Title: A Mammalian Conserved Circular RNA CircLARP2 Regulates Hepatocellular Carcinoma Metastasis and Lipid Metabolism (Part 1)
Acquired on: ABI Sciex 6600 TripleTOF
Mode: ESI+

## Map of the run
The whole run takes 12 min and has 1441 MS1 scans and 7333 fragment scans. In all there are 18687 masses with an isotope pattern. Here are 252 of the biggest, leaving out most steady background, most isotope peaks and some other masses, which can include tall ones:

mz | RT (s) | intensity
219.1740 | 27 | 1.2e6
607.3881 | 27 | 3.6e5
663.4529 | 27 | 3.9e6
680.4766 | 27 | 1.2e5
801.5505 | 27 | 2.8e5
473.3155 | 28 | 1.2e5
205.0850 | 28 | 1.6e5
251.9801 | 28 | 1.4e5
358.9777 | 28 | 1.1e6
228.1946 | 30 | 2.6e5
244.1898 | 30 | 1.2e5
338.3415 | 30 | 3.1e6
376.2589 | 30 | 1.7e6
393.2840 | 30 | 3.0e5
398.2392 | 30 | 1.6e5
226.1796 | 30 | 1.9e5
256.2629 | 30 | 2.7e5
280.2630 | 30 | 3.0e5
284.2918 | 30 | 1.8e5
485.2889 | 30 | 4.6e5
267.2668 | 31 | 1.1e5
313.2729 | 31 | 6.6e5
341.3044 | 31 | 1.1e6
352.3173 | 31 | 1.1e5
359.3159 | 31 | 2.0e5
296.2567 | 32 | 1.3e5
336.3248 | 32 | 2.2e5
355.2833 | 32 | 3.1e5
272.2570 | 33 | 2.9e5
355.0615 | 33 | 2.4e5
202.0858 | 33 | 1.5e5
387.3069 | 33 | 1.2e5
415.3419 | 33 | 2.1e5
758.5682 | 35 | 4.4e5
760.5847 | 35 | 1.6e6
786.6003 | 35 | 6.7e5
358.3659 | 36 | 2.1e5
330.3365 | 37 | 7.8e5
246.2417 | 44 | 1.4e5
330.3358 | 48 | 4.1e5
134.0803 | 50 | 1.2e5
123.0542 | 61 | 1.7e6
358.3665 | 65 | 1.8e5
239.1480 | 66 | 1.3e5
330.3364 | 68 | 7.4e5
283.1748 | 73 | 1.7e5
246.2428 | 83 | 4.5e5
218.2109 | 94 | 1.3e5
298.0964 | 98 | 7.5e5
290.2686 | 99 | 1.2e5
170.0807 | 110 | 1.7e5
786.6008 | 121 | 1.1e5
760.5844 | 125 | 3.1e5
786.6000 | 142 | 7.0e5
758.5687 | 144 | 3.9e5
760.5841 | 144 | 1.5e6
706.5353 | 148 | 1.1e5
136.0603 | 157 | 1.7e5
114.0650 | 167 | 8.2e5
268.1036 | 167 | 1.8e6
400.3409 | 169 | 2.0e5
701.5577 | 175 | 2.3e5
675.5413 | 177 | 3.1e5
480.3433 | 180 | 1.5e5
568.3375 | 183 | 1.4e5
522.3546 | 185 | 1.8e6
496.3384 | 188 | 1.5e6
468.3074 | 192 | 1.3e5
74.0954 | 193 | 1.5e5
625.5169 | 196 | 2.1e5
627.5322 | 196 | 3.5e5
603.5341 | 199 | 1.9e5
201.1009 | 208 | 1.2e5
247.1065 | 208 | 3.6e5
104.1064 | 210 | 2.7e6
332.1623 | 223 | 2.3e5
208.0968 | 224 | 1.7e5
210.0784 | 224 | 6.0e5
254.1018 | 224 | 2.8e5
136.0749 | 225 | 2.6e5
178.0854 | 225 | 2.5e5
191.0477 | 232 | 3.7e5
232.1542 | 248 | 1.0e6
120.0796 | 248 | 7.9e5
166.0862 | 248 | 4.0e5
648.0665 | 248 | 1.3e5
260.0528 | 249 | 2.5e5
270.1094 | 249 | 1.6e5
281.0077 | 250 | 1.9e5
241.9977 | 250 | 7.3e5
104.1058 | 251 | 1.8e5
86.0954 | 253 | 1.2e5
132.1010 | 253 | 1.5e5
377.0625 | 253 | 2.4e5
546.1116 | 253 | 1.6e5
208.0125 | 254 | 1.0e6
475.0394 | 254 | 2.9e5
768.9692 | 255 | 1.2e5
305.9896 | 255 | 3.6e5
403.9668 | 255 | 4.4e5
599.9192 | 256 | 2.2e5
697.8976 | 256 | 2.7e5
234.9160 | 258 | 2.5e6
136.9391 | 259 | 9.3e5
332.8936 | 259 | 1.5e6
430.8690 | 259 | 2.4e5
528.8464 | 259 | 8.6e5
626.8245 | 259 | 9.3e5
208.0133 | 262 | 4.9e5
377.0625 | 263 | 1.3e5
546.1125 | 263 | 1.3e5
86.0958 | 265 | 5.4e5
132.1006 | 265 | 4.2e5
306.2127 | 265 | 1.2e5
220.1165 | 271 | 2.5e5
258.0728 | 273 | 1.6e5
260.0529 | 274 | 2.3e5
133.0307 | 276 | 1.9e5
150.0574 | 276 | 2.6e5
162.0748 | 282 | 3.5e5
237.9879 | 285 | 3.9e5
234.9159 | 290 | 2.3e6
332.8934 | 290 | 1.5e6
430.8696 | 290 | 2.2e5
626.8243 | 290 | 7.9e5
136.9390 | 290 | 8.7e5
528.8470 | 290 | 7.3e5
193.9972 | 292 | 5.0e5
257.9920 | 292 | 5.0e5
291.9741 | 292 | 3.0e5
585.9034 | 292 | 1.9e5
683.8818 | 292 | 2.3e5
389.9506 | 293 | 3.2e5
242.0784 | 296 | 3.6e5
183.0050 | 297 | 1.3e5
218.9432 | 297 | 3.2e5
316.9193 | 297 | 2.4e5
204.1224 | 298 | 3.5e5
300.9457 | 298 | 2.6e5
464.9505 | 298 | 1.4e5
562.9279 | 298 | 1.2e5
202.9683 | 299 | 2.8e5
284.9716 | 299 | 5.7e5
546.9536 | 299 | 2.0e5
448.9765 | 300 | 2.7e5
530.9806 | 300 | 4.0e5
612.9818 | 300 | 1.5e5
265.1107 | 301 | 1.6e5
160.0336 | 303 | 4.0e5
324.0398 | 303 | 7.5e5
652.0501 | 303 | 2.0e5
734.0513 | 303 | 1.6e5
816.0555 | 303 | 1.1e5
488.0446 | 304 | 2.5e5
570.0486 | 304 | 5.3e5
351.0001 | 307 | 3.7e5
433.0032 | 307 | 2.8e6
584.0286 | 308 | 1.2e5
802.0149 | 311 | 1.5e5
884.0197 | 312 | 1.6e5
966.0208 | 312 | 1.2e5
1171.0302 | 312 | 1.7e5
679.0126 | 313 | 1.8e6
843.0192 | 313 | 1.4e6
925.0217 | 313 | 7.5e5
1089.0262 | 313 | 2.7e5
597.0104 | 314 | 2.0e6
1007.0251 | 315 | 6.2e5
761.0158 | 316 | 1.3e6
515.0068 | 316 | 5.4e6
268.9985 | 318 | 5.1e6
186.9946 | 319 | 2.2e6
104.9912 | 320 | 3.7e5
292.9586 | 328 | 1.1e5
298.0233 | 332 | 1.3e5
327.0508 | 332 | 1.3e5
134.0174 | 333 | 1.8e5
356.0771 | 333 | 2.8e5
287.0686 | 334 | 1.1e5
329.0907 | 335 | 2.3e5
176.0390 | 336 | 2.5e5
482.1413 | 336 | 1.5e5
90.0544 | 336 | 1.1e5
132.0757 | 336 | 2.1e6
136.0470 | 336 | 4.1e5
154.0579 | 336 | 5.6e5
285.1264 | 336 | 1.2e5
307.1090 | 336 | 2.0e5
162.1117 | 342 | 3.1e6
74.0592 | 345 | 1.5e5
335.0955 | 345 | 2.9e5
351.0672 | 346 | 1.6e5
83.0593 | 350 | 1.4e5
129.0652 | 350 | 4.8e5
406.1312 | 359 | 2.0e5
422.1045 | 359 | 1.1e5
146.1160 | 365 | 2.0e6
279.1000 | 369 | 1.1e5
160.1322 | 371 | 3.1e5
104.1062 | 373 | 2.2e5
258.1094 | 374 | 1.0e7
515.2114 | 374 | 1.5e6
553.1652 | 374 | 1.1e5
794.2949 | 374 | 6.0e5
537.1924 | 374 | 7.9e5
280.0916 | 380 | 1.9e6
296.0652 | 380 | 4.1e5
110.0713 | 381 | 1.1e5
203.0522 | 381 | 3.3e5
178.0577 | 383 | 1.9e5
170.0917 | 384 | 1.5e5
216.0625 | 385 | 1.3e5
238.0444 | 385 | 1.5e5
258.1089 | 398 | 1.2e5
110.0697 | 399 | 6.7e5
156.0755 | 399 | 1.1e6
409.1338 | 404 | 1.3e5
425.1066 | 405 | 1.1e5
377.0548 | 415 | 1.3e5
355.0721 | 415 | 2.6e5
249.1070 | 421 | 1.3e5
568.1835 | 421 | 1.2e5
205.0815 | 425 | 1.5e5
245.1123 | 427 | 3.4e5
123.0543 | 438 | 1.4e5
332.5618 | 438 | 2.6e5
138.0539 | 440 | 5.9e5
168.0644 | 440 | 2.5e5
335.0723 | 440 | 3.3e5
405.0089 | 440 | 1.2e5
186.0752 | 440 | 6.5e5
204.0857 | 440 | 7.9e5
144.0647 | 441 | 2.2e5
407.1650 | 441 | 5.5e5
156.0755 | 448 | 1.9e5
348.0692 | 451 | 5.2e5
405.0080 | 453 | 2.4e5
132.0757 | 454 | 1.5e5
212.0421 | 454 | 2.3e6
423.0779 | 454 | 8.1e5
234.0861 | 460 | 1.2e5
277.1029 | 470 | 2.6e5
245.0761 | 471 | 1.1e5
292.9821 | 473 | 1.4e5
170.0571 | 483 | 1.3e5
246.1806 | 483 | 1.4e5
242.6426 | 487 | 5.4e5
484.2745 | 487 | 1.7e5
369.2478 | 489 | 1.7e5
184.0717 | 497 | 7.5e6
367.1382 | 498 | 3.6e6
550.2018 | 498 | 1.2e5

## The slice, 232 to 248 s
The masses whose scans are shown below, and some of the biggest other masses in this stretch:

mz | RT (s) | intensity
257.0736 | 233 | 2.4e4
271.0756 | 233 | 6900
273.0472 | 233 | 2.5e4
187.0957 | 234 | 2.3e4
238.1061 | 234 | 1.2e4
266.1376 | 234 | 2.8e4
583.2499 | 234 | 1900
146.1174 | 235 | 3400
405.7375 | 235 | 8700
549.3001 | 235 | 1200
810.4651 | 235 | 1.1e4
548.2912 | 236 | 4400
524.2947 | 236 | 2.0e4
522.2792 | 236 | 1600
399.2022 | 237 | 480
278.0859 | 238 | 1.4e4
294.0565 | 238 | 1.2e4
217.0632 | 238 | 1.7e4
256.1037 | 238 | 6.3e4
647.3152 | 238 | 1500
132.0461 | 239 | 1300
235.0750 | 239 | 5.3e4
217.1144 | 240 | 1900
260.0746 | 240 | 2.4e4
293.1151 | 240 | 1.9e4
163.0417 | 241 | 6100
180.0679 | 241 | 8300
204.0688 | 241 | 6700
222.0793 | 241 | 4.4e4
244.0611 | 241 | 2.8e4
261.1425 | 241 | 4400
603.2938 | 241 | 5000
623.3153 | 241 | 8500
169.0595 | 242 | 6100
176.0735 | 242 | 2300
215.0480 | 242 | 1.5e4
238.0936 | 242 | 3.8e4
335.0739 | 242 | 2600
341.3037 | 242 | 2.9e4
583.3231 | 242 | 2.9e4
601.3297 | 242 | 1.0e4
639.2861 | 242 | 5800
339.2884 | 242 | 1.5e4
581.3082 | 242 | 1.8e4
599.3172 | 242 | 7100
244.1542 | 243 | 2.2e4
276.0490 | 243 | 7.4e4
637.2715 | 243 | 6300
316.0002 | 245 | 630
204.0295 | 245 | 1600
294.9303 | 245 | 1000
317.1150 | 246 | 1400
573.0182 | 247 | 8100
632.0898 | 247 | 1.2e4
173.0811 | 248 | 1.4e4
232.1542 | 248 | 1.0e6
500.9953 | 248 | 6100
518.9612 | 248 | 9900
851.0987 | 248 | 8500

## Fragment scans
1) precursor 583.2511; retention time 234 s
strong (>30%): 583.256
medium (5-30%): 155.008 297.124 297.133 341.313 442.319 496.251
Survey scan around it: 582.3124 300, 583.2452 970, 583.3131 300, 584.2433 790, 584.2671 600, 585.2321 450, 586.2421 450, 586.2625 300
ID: Tentative composition C31H36N4NaO6+.

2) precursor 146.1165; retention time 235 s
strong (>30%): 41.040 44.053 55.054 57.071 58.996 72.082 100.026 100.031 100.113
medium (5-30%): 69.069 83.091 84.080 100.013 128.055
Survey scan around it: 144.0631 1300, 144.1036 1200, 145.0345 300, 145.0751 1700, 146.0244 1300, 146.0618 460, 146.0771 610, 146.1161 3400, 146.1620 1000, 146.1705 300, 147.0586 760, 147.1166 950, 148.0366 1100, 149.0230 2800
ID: Ion formula C7H16NO2+; adduct and structure open.

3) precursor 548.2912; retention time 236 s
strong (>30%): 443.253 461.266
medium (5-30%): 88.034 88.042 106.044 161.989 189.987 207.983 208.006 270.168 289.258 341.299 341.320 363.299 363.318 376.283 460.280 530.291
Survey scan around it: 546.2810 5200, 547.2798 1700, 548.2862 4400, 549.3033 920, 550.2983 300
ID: Probably LPS 18:0, C24H48NO9P, as [M+Na]+.

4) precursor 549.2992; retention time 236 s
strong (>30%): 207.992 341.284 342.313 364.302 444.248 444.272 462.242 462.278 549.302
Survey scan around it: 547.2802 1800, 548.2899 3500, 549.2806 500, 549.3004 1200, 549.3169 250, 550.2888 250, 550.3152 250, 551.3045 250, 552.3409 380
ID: Tentative composition C24H48NNaO9P+. What was isolated is the M+1 isotope of that ion.

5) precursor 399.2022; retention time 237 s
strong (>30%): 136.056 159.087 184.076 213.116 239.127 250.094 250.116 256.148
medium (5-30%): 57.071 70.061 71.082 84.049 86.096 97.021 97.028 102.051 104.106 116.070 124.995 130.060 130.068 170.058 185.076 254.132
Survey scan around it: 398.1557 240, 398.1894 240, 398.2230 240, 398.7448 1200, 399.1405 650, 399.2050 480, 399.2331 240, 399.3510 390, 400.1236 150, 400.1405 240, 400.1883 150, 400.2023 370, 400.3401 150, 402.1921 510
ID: Fragments with one fitting formula: 116.070 C5H10NO2+, 104.106 C5H14NO+, 86.096 C5H12N+, 57.071 C4H9+. The spectrum may be mixed.

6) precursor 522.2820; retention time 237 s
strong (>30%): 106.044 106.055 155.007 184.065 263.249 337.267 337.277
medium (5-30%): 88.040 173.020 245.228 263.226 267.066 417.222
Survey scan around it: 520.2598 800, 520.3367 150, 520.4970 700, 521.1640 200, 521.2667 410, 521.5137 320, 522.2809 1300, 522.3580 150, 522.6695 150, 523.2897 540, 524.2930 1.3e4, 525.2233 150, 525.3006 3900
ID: A weak lead: LPS 18:2, C24H44NO9P, [M+H]+. This spectrum alone may not be enough to confirm it.

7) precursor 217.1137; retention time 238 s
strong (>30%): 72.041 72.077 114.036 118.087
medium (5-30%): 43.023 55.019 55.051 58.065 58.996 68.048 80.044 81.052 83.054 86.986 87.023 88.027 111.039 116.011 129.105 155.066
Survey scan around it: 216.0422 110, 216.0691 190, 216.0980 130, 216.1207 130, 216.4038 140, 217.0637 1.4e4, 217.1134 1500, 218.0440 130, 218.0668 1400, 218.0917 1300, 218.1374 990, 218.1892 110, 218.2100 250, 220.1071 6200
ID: Fragments with one fitting formula: 58.065 C3H8N+. The spectrum may be mixed.

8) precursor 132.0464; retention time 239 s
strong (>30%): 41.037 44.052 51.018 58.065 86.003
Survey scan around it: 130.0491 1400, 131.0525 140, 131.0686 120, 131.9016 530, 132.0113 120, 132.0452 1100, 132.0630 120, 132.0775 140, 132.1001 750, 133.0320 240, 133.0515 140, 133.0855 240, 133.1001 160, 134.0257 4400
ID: Tentative composition C5H10NOS+. Possibly formed in the source. Some main peaks are unassigned, so the spectrum may be mixed. The spectrum may be mixed.

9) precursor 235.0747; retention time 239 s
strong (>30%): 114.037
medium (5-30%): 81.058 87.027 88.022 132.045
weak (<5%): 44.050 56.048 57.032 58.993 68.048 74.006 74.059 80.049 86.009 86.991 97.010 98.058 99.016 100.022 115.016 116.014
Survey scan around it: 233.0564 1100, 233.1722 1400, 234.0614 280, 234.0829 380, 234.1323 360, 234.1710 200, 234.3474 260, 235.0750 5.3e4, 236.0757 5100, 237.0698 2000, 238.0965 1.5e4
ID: Ion C8H15N2O4S+, likely [M+H]+ of C8H14N2O4S; structure open. Likely class: Carboxylic acids and derivatives.

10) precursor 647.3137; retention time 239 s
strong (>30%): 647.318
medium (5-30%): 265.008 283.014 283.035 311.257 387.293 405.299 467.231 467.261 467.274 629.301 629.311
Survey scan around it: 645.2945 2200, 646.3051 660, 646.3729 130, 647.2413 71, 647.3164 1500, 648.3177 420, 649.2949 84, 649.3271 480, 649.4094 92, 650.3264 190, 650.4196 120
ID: Neutral losses: H2O to 629.301. Candidate ion formulas, none certain: C28H47N4O13+, score 0.17; C33H47N2O11+, score 0.16.

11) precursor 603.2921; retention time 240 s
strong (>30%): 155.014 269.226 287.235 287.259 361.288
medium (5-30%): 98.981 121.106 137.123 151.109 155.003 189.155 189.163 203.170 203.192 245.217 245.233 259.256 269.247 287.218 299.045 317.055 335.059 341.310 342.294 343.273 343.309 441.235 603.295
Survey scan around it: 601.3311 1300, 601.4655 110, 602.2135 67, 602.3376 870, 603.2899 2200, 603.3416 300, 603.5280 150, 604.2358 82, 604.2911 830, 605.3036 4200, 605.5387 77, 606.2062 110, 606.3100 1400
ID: Ion formula C27H49NaO11P+; adduct and structure open. This ion alone may not settle the call.

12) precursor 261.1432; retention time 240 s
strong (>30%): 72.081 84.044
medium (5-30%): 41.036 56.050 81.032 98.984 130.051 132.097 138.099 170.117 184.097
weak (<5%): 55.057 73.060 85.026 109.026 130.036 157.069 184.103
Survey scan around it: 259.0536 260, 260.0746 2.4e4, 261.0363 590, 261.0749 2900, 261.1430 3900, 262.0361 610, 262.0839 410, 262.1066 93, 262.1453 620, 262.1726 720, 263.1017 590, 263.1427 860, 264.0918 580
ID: Ion C11H21N2O5+, likely [M+H]+ of C11H20N2O5; structure open.
Structure candidates for C11H20N2O5 [M+H]+, most likely first:
  COC(=O)C(NC(=O)CCC(N)C(=O)O)C(C)C (in silico) 0.14
  none of these 0.86

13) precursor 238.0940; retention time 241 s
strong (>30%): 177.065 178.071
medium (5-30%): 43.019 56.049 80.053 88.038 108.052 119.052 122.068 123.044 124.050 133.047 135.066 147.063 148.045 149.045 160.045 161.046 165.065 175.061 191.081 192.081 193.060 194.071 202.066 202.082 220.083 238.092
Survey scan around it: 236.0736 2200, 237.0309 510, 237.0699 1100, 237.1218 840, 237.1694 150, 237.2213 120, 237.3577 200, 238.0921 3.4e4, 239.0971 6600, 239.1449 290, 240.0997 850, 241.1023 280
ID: Neutral losses: H2O (water) to 220.083. [M+H]+ of C9H11N5O3. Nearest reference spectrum Biopterin, CC(O)C(O)c1cnc2[nH]c(N)nc(=O)c2n1; the fit is partial, so an isomer is as likely.

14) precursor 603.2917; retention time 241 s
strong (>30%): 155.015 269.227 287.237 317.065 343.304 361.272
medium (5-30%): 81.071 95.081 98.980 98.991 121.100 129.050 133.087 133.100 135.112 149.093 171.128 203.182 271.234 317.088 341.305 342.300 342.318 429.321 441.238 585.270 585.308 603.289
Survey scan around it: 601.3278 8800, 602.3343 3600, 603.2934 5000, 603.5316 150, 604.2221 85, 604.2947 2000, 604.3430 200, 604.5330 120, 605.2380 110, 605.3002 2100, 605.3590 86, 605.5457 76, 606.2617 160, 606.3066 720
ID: Ion formula C27H49NaO11P+; adduct and structure open. This ion alone may not settle the call.

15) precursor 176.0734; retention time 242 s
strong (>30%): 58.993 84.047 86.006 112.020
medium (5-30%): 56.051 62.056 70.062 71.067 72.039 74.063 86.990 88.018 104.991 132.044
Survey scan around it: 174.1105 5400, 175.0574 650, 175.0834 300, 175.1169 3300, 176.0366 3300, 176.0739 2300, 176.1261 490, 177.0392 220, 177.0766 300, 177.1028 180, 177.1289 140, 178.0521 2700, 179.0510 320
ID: Tentative composition C7H14NO2S+. This spectrum alone may not be enough to confirm it. Some main peaks are unassigned, so the spectrum may be mixed. The spectrum may be mixed.

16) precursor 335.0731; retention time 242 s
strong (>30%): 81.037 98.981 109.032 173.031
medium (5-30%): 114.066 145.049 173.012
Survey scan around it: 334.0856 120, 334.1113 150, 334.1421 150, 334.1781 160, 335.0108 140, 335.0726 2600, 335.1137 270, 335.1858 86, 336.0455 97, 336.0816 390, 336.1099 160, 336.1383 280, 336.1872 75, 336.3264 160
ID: Ion formula C9H20O11P+; adduct and structure open. A better scan would help confirm this. Some main peaks are unassigned, so the spectrum may be mixed.

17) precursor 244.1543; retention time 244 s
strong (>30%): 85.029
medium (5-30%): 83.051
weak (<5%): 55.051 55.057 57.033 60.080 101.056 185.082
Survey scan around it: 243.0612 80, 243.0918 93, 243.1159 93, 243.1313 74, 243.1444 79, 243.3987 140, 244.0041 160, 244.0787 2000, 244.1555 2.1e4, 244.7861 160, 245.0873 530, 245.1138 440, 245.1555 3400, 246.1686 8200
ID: Lipid CAR 5:1 (C12H22NO4, [M]+), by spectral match. The chain is known only by its carbons and double bonds.

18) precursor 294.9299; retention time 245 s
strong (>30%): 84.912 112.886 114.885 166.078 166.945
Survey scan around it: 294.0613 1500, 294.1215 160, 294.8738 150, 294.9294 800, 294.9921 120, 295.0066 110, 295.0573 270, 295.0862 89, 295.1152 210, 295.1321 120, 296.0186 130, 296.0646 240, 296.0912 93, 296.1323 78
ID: Reads as inorganic or metal-containing ion. The spectrum may be mixed.

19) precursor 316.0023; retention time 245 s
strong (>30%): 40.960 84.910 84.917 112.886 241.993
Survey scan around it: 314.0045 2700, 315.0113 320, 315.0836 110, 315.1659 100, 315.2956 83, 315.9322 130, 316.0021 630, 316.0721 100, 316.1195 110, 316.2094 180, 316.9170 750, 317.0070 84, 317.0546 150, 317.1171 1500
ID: Reads as inorganic or metal-containing ion. The spectrum may be mixed.

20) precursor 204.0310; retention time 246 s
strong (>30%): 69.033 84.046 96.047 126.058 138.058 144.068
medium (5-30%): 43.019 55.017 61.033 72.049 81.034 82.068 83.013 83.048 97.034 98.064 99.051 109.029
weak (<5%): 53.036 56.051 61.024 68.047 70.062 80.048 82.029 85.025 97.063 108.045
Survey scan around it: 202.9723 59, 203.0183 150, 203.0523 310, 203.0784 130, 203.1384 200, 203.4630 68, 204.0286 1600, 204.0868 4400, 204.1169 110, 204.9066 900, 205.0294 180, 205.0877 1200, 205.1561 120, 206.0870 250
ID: Fragments with one fitting formula: 83.013 C4H3O2+, 55.017 C3H3O+. The spectrum may be mixed.

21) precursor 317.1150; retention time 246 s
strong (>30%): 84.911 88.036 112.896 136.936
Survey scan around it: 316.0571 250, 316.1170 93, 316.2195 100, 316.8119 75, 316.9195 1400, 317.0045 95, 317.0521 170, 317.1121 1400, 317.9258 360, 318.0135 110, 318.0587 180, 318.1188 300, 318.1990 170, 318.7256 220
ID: Ion formula C16H22KO4+; adduct and structure open. This ion alone may not settle the call. Some main peaks are unassigned, so the spectrum may be mixed. The spectrum may be mixed.

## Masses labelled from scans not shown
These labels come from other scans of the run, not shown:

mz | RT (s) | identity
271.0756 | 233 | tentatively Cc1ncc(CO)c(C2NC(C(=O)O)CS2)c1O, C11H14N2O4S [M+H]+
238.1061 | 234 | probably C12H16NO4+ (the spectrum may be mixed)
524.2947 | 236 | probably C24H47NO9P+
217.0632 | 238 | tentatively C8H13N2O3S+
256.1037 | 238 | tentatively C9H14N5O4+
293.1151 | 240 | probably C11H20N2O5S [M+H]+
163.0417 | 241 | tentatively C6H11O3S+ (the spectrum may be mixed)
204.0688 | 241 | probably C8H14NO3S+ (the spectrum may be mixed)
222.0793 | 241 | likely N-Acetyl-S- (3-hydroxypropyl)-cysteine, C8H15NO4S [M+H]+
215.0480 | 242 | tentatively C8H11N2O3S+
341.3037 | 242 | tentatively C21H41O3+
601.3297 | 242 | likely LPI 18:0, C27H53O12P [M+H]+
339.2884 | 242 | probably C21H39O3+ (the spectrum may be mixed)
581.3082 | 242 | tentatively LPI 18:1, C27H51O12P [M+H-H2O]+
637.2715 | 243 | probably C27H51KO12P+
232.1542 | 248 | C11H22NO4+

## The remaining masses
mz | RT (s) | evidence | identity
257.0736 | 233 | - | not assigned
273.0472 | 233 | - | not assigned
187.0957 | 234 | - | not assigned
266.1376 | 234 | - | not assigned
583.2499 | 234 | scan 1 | tentatively C31H36N4NaO6+
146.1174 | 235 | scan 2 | C7H16NO2+
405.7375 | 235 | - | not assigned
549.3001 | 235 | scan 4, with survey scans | probably an isotope peak of 548.2922
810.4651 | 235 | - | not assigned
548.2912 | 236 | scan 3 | likely LPS 18:0, C24H48NO9P [M+Na]+
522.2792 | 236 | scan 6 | tentatively LPS 18:2, C24H44NO9P [M+H]+
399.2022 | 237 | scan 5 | not assigned
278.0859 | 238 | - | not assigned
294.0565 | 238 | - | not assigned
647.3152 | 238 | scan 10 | not assigned
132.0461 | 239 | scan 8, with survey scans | probably an isotope peak of 130.0497, and not the ion that its scan alone suggests
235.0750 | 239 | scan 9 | probably C8H14N2O4S [M+H]+
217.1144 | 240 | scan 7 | not assigned
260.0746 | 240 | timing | probably [M+Na]+ of the molecule that gives 238.0936 (tentatively Biopterin or an isomer)
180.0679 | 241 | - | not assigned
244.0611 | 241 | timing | probably [M+Na]+ of the molecule that gives 222.0793 (likely N-Acetyl-S- (3-hydroxypropyl)-cysteine)
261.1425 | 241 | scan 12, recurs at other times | probably C11H20N2O5 [M+H]+ (perhaps background, or a peak's tail)
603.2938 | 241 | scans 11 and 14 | probably C27H49NaO11P+
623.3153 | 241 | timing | probably [M+Na]+ of the molecule that gives 601.3297 (likely LPI 18:0)
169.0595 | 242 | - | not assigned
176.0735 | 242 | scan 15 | tentatively C7H14NO2S+ (the spectrum may be mixed)
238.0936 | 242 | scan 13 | tentatively Biopterin or an isomer, C9H11N5O3 [M+H]+
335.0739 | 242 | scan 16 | probably C9H20O11P+ (the spectrum may be mixed)
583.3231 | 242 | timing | probably [M+H-H2O]+ of the molecule that gives 601.3297 (likely LPI 18:0)
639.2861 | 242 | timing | probably [M+K]+ of the molecule that gives 601.3297 (likely LPI 18:0)
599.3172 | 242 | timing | probably [M+H]+ of the molecule that gives 581.3082 (tentatively LPI 18:1)
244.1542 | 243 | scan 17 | putatively CAR 5:1, C12H22NO4 [M]+
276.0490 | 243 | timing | probably [M+K]+ of the molecule that gives 238.0936 (tentatively Biopterin or an isomer)
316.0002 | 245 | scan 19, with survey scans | probably an isotope peak of 314.0056
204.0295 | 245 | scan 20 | not assigned
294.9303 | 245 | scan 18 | probably an inorganic or metal-containing ion
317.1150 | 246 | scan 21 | probably C16H22KO4+ (the spectrum may be mixed)
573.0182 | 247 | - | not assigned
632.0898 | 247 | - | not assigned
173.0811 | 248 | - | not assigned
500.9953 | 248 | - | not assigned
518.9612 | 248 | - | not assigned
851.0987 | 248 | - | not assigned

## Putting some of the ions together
- At 241 s, 2 masses probably come from one molecule, likely N-Acetyl-S- (3-hydroxypropyl)-cysteine (C8H15NO4S): 222.0793 [M+H]+ and 244.0611 [M+Na]+.
- At 242 s, 4 masses probably come from one molecule, likely LPI 18:0 (C27H53O12P): 601.3297 [M+H]+, 623.3153 [M+Na]+, 639.2861 [M+K]+ and 583.3231 [M+H-H2O]+.
- At 242 s, 3 masses probably come from one molecule, tentatively Biopterin or an isomer (C9H11N5O3): 238.0936 [M+H]+, 260.0746 [M+Na]+ and 276.0490 [M+K]+.
- At 242 s, 2 masses probably come from one molecule, tentatively LPI 18:1 (C27H51O12P): 581.3082 [M+H-H2O]+ and 599.3172 [M+H]+.